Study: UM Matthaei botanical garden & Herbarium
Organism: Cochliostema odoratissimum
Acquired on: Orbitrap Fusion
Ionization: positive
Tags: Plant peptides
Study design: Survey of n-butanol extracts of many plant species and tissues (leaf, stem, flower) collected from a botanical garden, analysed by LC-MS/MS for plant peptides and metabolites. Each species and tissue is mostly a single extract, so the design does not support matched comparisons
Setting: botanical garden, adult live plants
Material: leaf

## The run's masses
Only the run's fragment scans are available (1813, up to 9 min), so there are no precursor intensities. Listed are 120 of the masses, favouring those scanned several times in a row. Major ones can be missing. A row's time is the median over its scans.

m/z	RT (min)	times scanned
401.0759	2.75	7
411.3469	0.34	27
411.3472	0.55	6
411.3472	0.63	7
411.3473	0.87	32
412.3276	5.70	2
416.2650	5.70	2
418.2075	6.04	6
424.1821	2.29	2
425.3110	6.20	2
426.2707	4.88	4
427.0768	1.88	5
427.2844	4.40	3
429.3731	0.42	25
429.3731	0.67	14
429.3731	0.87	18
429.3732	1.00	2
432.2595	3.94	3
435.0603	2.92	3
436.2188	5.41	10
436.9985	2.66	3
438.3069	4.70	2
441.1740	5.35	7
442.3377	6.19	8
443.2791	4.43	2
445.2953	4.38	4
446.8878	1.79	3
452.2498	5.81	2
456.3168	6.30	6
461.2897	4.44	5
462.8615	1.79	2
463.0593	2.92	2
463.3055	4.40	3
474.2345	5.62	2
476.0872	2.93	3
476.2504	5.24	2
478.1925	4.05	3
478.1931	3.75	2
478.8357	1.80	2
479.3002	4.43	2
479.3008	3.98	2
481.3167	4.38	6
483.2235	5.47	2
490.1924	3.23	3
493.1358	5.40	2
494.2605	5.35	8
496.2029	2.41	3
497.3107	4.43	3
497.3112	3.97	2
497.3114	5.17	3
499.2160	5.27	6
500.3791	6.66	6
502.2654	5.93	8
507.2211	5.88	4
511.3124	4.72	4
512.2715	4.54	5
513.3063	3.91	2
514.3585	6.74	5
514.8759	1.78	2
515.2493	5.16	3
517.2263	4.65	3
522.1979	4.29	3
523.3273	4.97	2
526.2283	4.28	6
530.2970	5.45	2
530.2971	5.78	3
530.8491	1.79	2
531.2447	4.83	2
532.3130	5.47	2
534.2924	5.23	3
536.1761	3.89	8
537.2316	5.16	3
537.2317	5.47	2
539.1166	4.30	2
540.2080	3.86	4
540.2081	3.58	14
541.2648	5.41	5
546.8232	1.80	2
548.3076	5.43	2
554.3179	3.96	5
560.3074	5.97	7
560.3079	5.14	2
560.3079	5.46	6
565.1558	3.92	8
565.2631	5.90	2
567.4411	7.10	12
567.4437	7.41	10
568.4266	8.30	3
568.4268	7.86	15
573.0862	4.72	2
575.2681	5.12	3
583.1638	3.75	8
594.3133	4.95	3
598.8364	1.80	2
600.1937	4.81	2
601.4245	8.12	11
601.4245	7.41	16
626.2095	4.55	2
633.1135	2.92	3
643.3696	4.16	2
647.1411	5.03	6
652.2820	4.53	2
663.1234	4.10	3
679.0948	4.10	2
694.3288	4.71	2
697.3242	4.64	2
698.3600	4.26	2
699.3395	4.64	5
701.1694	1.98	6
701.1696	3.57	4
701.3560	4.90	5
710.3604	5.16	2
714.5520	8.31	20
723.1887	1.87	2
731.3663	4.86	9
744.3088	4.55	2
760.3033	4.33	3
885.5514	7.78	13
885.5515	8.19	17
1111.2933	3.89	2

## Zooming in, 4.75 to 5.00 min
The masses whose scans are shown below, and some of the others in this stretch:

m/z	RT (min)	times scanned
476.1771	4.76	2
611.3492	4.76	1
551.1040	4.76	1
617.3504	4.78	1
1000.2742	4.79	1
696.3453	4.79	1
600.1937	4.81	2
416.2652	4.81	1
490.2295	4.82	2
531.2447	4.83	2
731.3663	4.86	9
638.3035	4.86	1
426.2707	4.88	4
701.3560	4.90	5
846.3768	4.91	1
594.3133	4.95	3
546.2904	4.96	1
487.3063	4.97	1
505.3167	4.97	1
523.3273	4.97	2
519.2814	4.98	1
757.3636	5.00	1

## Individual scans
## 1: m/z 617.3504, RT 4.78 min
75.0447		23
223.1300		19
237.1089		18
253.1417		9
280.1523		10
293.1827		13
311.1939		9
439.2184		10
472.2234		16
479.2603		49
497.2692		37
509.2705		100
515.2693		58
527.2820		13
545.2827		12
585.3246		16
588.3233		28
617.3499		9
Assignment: Precursor loses CH4O to 585.3246. Small ions: 75.0447 C3H7O2+. Formula: undetermined. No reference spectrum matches.

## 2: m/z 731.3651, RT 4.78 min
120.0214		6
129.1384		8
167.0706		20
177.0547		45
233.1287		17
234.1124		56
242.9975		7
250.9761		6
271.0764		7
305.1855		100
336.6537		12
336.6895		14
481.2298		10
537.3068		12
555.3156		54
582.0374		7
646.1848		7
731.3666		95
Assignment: Ion C40H51N4O9+, likely [M+H]+ of C40H50N4O9; structure open. Estimated probability 0.95. Likely class: Cinnamic acids and derivatives.
Structure candidates for C40H50N4O9 [M+H]+, most likely first:
- COc1cc(C=CC(=O)NCCCNCCCCN(CCCNC(=O)C=Cc2ccc(O)c(OC)c2)C(=O)C=Cc2ccc(O)c(OC)c2)ccc1O (in silico) (0.21)
- something else (0.79)
Annotated peaks:
- 731.3666 C40H51N4O9+ precursor
- 481.2298 C22H33N4O8+
- 305.1855 C17H25N2O3+
- 234.1124 C13H16NO3+
- 233.1287 C13H17N2O2+
- 177.0547 C10H9O3+
- 167.0706 C9H11O3+
- 129.1384 C7H17N2+

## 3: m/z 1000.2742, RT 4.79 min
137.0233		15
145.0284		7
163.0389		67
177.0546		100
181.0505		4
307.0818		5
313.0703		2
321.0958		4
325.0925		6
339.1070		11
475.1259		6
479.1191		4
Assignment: Tentative composition C46H50NO24+. Estimated probability 0.76.
Annotated peaks:
- 475.1259 C23H23O11+
- 339.1070 C16H19O8+
- 325.0925 C15H17O8+
- 321.0958 C16H17O7+
- 307.0818 C15H15O7+
- 177.0546 C10H9O3+
- 163.0389 C9H7O3+
- 145.0284 C9H5O2+
- 137.0233 C7H5O3+

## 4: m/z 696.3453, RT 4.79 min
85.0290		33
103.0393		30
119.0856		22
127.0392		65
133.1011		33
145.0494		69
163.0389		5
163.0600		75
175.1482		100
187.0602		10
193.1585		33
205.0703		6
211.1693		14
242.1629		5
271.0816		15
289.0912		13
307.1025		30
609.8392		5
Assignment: Ion C31H54NO16+, likely [M+NH4]+ of C31H50O16; structure open. Estimated probability 0.99.
Annotated peaks:
- 307.1025 C12H19O9+
- 289.0912 C12H17O8+
- 271.0816 C12H15O7+
- 211.1693 C13H23O2+
- 205.0703 C8H13O6+
- 193.1585 C13H21O+
- 187.0602 C8H11O5+
- 175.1482 C13H19+
- 163.0600 C6H11O5+
- 163.0389 C9H7O3+
- 145.0494 C6H9O4+
- 133.1011 C10H13+
- 127.0392 C6H7O3+
- 119.0856 C9H11+
- 103.0393 C4H7O3+
- 85.0290 C4H5O2+

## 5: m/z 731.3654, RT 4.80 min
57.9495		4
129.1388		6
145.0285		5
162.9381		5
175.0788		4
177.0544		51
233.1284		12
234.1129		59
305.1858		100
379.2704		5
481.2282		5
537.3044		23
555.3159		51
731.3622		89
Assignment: Ion C40H51N4O9+, likely [M+H]+ of C40H50N4O9; structure open. Estimated probability 0.98.
Structure candidates for C40H50N4O9 [M+H]+, most likely first:
- COc1cc(C=CC(=O)NCCCNCCCCN(CCCNC(=O)C=Cc2ccc(O)c(OC)c2)C(=O)C=Cc2ccc(O)c(OC)c2)ccc1O (in silico) (0.21)
- something else (0.79)
Annotated peaks:
- 731.3622 C40H51N4O9+ precursor
- 481.2282 C22H33N4O8+
- 305.1858 C17H25N2O3+
- 234.1129 C13H16NO3+
- 233.1284 C13H17N2O2+
- 177.0544 C10H9O3+
- 145.0285 C9H5O2+
- 129.1388 C7H17N2+

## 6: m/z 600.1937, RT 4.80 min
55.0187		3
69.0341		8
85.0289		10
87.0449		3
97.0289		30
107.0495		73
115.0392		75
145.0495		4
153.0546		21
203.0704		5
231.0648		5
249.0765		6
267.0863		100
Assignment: Ion C26H34NO15+, likely [M+NH4]+ of C26H30O15; structure open. Estimated probability 0.95.
Annotated peaks:
- 267.0863 C13H15O6+
- 249.0765 C13H13O5+
- 231.0648 C13H11O4+
- 203.0704 C12H11O3+
- 153.0546 C8H9O3+
- 115.0392 C5H7O3+
- 107.0495 C7H7O+
- 97.0289 C5H5O2+
- 85.0289 C4H5O2+
- 69.0341 C4H5O+

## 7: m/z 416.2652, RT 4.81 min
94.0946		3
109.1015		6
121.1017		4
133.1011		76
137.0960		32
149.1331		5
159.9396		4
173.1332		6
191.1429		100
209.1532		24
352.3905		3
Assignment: Ion C21H38NO7+, likely [M+NH4]+ of C21H34O7; structure open. Estimated probability 0.74.
Annotated peaks:
- 209.1532 C13H21O2+
- 191.1429 C13H19O+
- 173.1332 C13H17+
- 149.1331 C11H17+
- 137.0960 C9H13O+
- 133.1011 C10H13+
- 109.1015 C8H13+

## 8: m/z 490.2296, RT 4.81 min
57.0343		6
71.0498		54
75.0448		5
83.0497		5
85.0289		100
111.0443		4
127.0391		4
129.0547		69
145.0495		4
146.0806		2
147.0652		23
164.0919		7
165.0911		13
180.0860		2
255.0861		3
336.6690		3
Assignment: Tentatively Eugenol rutinoside, C=CCc1ccc(OC2OC(COC3OC(C)C(O)C(O)C3O)C(O)C(O)C2O)c(OC)c1 or a related isomer (C22H32O11, [M+NH4]+). Estimated probability 0.52.
Structure candidates for C22H32O11 [M+NH4]+, most likely first:
- Eugenol rutinoside, C=CCc1ccc(OC2OC(COC3OC(C)C(O)C(O)C3O)C(O)C(O)C2O)c(OC)c1 (0.35)
- something else (0.65)
Annotated peaks:
- 165.0911 C10H13O2+
- 164.0919 C6H14NO4+
- 147.0652 C6H11O4+
- 145.0495 C6H9O4+
- 129.0547 C6H9O3+
- 85.0289 C4H5O2+
- 83.0497 C5H7O+
- 75.0448 C3H7O2+
- 71.0498 C4H7O+
- 57.0343 C3H5O+

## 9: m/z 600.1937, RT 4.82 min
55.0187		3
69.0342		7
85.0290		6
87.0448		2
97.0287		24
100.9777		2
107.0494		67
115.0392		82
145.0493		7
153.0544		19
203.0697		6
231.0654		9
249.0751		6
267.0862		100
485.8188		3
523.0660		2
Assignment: Ion C26H34NO15+, likely [M+NH4]+ of C26H30O15; structure open. Estimated probability 0.95.
Annotated peaks:
- 267.0862 C13H15O6+
- 249.0751 C13H13O5+
- 231.0654 C13H11O4+
- 203.0697 C12H11O3+
- 153.0544 C8H9O3+
- 145.0493 C6H9O4+
- 115.0392 C5H7O3+
- 107.0494 C7H7O+
- 97.0287 C5H5O2+
- 85.0290 C4H5O2+
- 69.0342 C4H5O+

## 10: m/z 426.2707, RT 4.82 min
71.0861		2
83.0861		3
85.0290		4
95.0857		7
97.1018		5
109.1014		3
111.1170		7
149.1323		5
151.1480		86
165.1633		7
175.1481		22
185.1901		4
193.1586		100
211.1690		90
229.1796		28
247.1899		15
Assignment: Ion C19H40NO9+, likely [M+NH4]+ of C19H36O9; structure open. Estimated probability 0.98. Likely class: Fatty Acyls.
Annotated peaks:
- 247.1899 C13H27O4+
- 229.1796 C13H25O3+
- 211.1690 C13H23O2+
- 193.1586 C13H21O+
- 175.1481 C13H19+
- 165.1633 C12H21+
- 151.1480 C11H19+
- 149.1323 C11H17+
- 111.1170 C8H15+
- 97.1018 C7H13+
- 95.0857 C7H11+

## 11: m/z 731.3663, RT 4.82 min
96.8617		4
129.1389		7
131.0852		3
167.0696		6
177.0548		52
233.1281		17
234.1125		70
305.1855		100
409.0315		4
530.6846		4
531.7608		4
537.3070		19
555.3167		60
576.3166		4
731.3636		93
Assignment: Ion C40H51N4O9+, likely [M+H]+ of C40H50N4O9; structure open. Estimated probability 0.98.
Structure candidates for C40H50N4O9 [M+H]+, most likely first:
- COc1cc(C=CC(=O)NCCCNCCCCN(CCCNC(=O)C=Cc2ccc(O)c(OC)c2)C(=O)C=Cc2ccc(O)c(OC)c2)ccc1O (in silico) (0.21)
- something else (0.79)
Annotated peaks:
- 731.3636 C40H51N4O9+ precursor
- 576.3166 C31H46NO9+
- 555.3167 C30H43N4O6+
- 305.1855 C17H25N2O3+
- 234.1125 C13H16NO3+
- 233.1281 C13H17N2O2+
- 177.0548 C10H9O3+
- 167.0696 C9H11O3+
- 129.1389 C7H17N2+

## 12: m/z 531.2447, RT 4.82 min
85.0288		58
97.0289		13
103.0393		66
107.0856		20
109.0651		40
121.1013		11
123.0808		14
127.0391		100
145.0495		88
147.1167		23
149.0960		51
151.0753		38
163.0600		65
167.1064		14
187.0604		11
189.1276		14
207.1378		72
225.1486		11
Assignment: Ion C25H39O12+, likely [M+H]+ of C25H38O12; structure open. Estimated probability 0.93.
Annotated peaks:
- 225.1486 C13H21O3+
- 207.1378 C13H19O2+
- 189.1276 C13H17O+
- 187.0604 C8H11O5+
- 167.1064 C10H15O2+
- 163.0600 C6H11O5+
- 151.0753 C9H11O2+
- 149.0960 C10H13O+
- 147.1167 C11H15+
- 145.0495 C6H9O4+
- 127.0391 C6H7O3+
- 123.0808 C8H11O+
- 121.1013 C9H13+
- 109.0651 C7H9O+
- 107.0856 C8H11+
- 103.0393 C4H7O3+
- 97.0289 C5H5O2+
- 85.0288 C4H5O2+

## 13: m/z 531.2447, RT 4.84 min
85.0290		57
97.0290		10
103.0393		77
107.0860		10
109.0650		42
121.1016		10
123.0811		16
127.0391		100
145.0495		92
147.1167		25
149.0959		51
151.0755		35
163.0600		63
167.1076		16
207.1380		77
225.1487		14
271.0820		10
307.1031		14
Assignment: Ion C25H39O12+, likely [M+H]+ of C25H38O12; structure open. Estimated probability 0.93.
Annotated peaks:
- 307.1031 C12H19O9+
- 271.0820 C12H15O7+
- 225.1487 C13H21O3+
- 207.1380 C13H19O2+
- 167.1076 C10H15O2+
- 163.0600 C6H11O5+
- 151.0755 C9H11O2+
- 149.0959 C10H13O+
- 147.1167 C11H15+
- 145.0495 C6H9O4+
- 127.0391 C6H7O3+
- 123.0811 C8H11O+
- 121.1016 C9H13+
- 109.0650 C7H9O+
- 107.0860 C8H11+
- 103.0393 C4H7O3+
- 97.0290 C5H5O2+
- 85.0290 C4H5O2+

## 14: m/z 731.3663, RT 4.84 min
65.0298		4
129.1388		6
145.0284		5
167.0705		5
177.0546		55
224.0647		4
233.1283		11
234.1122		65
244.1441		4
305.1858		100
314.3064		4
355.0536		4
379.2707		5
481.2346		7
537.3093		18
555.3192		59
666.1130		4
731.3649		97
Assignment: Ion C40H51N4O9+, likely [M+H]+ of C40H50N4O9; structure open. Estimated probability 0.97. Likely class: Cinnamic acids and derivatives.
Structure candidates for C40H50N4O9 [M+H]+, most likely first:
- COc1cc(C=CC(=O)NCCCNCCCCN(CCCNC(=O)C=Cc2ccc(O)c(OC)c2)C(=O)C=Cc2ccc(O)c(OC)c2)ccc1O (in silico) (0.21)
- something else (0.79)
Annotated peaks:
- 731.3649 C40H51N4O9+ precursor
- 555.3192 C30H43N4O6+
- 481.2346 C27H33N2O6+
- 305.1858 C17H25N2O3+
- 244.1441 C14H18N3O+
- 234.1122 C13H16NO3+
- 233.1283 C13H17N2O2+
- 177.0546 C10H9O3+
- 167.0705 C9H11O3+
- 145.0284 C9H5O2+
- 129.1388 C7H17N2+

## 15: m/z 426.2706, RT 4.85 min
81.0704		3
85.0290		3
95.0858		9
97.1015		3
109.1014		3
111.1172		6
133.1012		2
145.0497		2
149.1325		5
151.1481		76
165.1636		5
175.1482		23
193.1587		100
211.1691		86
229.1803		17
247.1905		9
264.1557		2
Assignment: Ion C19H40NO9+, likely [M+NH4]+ of C19H36O9; structure open. Estimated probability 0.98.
Annotated peaks:
- 247.1905 C13H27O4+
- 229.1803 C13H25O3+
- 211.1691 C13H23O2+
- 193.1587 C13H21O+
- 175.1482 C13H19+
- 165.1636 C12H21+
- 151.1481 C11H19+
- 149.1325 C11H17+
- 111.1172 C8H15+
- 95.0858 C7H11+

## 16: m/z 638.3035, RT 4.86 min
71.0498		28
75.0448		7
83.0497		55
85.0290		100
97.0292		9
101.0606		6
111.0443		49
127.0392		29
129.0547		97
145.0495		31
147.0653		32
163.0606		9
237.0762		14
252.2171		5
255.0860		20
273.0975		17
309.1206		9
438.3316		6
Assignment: Ion C28H48NO15+, likely [M+NH4]+ of C28H44O15; structure open. Estimated probability 0.99.
Annotated peaks:
- 273.0975 C12H17O7+
- 255.0860 C12H15O6+
- 237.0762 C12H13O5+
- 163.0606 C6H11O5+
- 147.0653 C6H11O4+
- 145.0495 C6H9O4+
- 129.0547 C6H9O3+
- 127.0392 C6H7O3+
- 111.0443 C6H7O2+
- 101.0606 C5H9O2+
- 97.0292 C5H5O2+
- 85.0290 C4H5O2+
- 83.0497 C5H7O+
- 75.0448 C3H7O2+
- 71.0498 C4H7O+

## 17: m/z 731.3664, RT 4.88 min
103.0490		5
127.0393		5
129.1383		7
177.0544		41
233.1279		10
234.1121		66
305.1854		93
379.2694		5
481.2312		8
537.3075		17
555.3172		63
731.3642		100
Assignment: Ion C40H51N4O9+, likely [M+H]+ of C40H50N4O9; structure open. Estimated probability 0.98.
Structure candidates for C40H50N4O9 [M+H]+, most likely first:
- COc1cc(C=CC(=O)NCCCNCCCCN(CCCNC(=O)C=Cc2ccc(O)c(OC)c2)C(=O)C=Cc2ccc(O)c(OC)c2)ccc1O (in silico) (0.21)
- something else (0.79)
Annotated peaks:
- 731.3642 C40H51N4O9+ precursor
- 555.3172 C30H43N4O6+
- 305.1854 C17H25N2O3+
- 234.1121 C13H16NO3+
- 233.1279 C13H17N2O2+
- 177.0544 C10H9O3+
- 129.1383 C7H17N2+
- 127.0393 C6H7O3+

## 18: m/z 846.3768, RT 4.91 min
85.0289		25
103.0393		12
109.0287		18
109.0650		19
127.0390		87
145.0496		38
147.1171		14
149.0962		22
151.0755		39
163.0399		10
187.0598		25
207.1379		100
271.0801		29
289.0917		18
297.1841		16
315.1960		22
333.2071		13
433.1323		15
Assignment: Small ions: 149.0962 C10H13O+, 147.1171 C11H15+, 109.0650 C7H9O+, 109.0287 C6H5O2+, 103.0393 C4H7O3+, 85.0289 C4H5O2+. Formula: undetermined. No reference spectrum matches.

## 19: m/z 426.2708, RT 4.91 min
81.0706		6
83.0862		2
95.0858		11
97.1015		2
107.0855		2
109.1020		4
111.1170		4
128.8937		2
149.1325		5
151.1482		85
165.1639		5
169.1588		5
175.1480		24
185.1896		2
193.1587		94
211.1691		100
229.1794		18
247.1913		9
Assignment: Ion C19H40NO9+, likely [M+NH4]+ of C19H36O9; structure open. Estimated probability 0.98.
Annotated peaks:
- 247.1913 C13H27O4+
- 229.1794 C13H25O3+
- 211.1691 C13H23O2+
- 193.1587 C13H21O+
- 175.1480 C13H19+
- 169.1588 C11H21O+
- 165.1639 C12H21+
- 151.1482 C11H19+
- 149.1325 C11H17+
- 95.0858 C7H11+
- 81.0706 C6H9+

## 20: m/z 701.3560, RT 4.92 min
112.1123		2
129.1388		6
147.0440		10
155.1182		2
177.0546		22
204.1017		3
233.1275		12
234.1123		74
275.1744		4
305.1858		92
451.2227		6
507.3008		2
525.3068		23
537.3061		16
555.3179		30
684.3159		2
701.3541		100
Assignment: Tentatively COc1cc(C=CC(=O)NCCCNCCCCN(CCCNC(=O)C=Cc2ccc(O)c(OC)c2)C(=O)C=Cc2ccc(O)cc2)ccc1O (C39H48N4O8, [M+H]+). Estimated probability 0.68.
Structure candidates for C39H48N4O8 [M+H]+, most likely first:
- COc1cc(C=CC(=O)NCCCNCCCCN(CCCNC(=O)C=Cc2ccc(O)c(OC)c2)C(=O)C=Cc2ccc(O)cc2)ccc1O (0.68)
- COc1cc(C=CC(=O)NCCCNCCCCN(CCCNC(=O)C=Cc2ccc(O)cc2)C(=O)C=Cc2ccc(O)c(OC)c2)ccc1O (in silico) (0.03)
- something else (0.29)
Annotated peaks:
- 701.3541 C39H49N4O8+ precursor
- 555.3179 C30H43N4O6+
- 537.3061 C30H41N4O5+
- 525.3068 C29H41N4O5+
- 451.2227 C26H31N2O5+
- 305.1858 C17H25N2O3+
- 275.1744 C16H23N2O2+
- 234.1123 C13H16NO3+
- 233.1275 C13H17N2O2+
- 177.0546 C10H9O3+
- 147.0440 C9H7O2+
- 129.1388 C7H17N2+

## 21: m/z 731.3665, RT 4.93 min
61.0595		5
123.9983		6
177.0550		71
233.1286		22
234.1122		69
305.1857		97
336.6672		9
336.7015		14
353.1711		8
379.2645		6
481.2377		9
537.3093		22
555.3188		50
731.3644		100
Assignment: Ion C40H51N4O9+, likely [M+H]+ of C40H50N4O9; structure open. Estimated probability 0.97.
Structure candidates for C40H50N4O9 [M+H]+, most likely first:
- COc1cc(C=CC(=O)NCCCNCCCCN(CCCNC(=O)C=Cc2ccc(O)c(OC)c2)C(=O)C=Cc2ccc(O)c(OC)c2)ccc1O (in silico) (0.21)
- something else (0.79)
Annotated peaks:
- 731.3644 C40H51N4O9+ precursor
- 555.3188 C30H43N4O6+
- 481.2377 C32H33O4+
- 379.2645 C26H35O2+
- 353.1711 C17H25N2O6+
- 305.1857 C17H25N2O3+
- 234.1122 C13H16NO3+
- 233.1286 C13H17N2O2+
- 177.0550 C10H9O3+

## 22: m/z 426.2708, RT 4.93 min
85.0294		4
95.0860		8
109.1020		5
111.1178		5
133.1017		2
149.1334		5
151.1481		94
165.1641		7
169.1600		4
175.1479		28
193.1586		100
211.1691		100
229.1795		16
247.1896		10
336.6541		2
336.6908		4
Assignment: Ion C19H40NO9+, likely [M+NH4]+ of C19H36O9; structure open. Estimated probability 0.98.
Annotated peaks:
- 247.1896 C13H27O4+
- 229.1795 C13H25O3+
- 211.1691 C13H23O2+
- 193.1586 C13H21O+
- 175.1479 C13H19+
- 165.1641 C12H21+
- 151.1481 C11H19+
- 149.1334 C11H17+
- 111.1178 C8H15+
- 109.1020 C8H13+
- 95.0860 C7H11+

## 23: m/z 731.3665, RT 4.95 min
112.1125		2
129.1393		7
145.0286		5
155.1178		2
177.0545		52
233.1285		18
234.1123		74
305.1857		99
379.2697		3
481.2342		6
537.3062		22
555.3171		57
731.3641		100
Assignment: Ion C40H51N4O9+, likely [M+H]+ of C40H50N4O9; structure open. Estimated probability 0.98.
Structure candidates for C40H50N4O9 [M+H]+, most likely first:
- COc1cc(C=CC(=O)NCCCNCCCCN(CCCNC(=O)C=Cc2ccc(O)c(OC)c2)C(=O)C=Cc2ccc(O)c(OC)c2)ccc1O (in silico) (0.21)
- something else (0.79)
Annotated peaks:
- 731.3641 C40H51N4O9+ precursor
- 555.3171 C30H43N4O6+
- 481.2342 C27H33N2O6+
- 305.1857 C17H25N2O3+
- 234.1123 C13H16NO3+
- 233.1285 C13H17N2O2+
- 177.0545 C10H9O3+
- 145.0286 C9H5O2+
- 129.1393 C7H17N2+

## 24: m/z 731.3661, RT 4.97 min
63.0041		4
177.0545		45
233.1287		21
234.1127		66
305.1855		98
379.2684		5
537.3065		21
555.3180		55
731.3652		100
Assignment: Ion C40H51N4O9+, likely [M+H]+ of C40H50N4O9; structure open. Estimated probability 0.98. Likely class: Cinnamic acids and derivatives.
Structure candidates for C40H50N4O9 [M+H]+, most likely first:
- COc1cc(C=CC(=O)NCCCNCCCCN(CCCNC(=O)C=Cc2ccc(O)c(OC)c2)C(=O)C=Cc2ccc(O)c(OC)c2)ccc1O (in silico) (0.21)
- something else (0.79)
Annotated peaks:
- 731.3652 C40H51N4O9+ precursor
- 555.3180 C30H43N4O6+
- 379.2684 C19H39O7+
- 305.1855 C17H25N2O3+
- 234.1127 C13H16NO3+
- 233.1287 C13H17N2O2+
- 177.0545 C10H9O3+

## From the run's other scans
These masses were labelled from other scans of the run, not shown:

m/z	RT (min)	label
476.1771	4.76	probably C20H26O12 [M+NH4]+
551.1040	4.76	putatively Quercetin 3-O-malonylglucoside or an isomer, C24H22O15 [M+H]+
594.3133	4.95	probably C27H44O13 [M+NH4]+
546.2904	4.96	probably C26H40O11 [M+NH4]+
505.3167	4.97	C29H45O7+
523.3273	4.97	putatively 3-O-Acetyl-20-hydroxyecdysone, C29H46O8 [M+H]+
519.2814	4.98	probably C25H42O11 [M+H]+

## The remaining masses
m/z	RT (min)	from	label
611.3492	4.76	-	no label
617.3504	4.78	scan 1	no label
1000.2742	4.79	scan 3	tentatively C46H50NO24+
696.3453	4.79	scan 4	probably C31H50O16 [M+NH4]+
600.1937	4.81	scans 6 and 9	probably C26H30O15 [M+NH4]+
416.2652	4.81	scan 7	probably C21H34O7 [M+NH4]+
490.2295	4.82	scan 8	tentatively Eugenol rutinoside or an isomer, C22H32O11 [M+NH4]+
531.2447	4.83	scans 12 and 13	probably C25H38O12 [M+H]+
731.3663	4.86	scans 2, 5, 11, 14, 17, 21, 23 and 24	probably C40H50N4O9 [M+H]+
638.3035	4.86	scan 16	probably C28H44O15 [M+NH4]+
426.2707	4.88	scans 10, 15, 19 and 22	probably C19H36O9 [M+NH4]+
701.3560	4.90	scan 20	tentatively COc1cc(C=CC(=O)NCCCNCCCCN(CCCNC(=O)C=Cc2ccc(O)c(OC)c2)C(=O)C=Cc2ccc(O)cc2)ccc1O, C39H48N4O8 [M+H]+
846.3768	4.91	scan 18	no label
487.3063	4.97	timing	probably [M+H-2H2O]+ of the molecule that gives 523.3273 (putatively 3-O-Acetyl-20-hydroxyecdysone)
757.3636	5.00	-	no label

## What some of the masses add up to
- At 4.97 min, 2 masses probably come from one molecule, putatively 3-O-Acetyl-20-hydroxyecdysone (C29H46O8): 523.3273 [M+H]+ and 487.3063 [M+H-2H2O]+.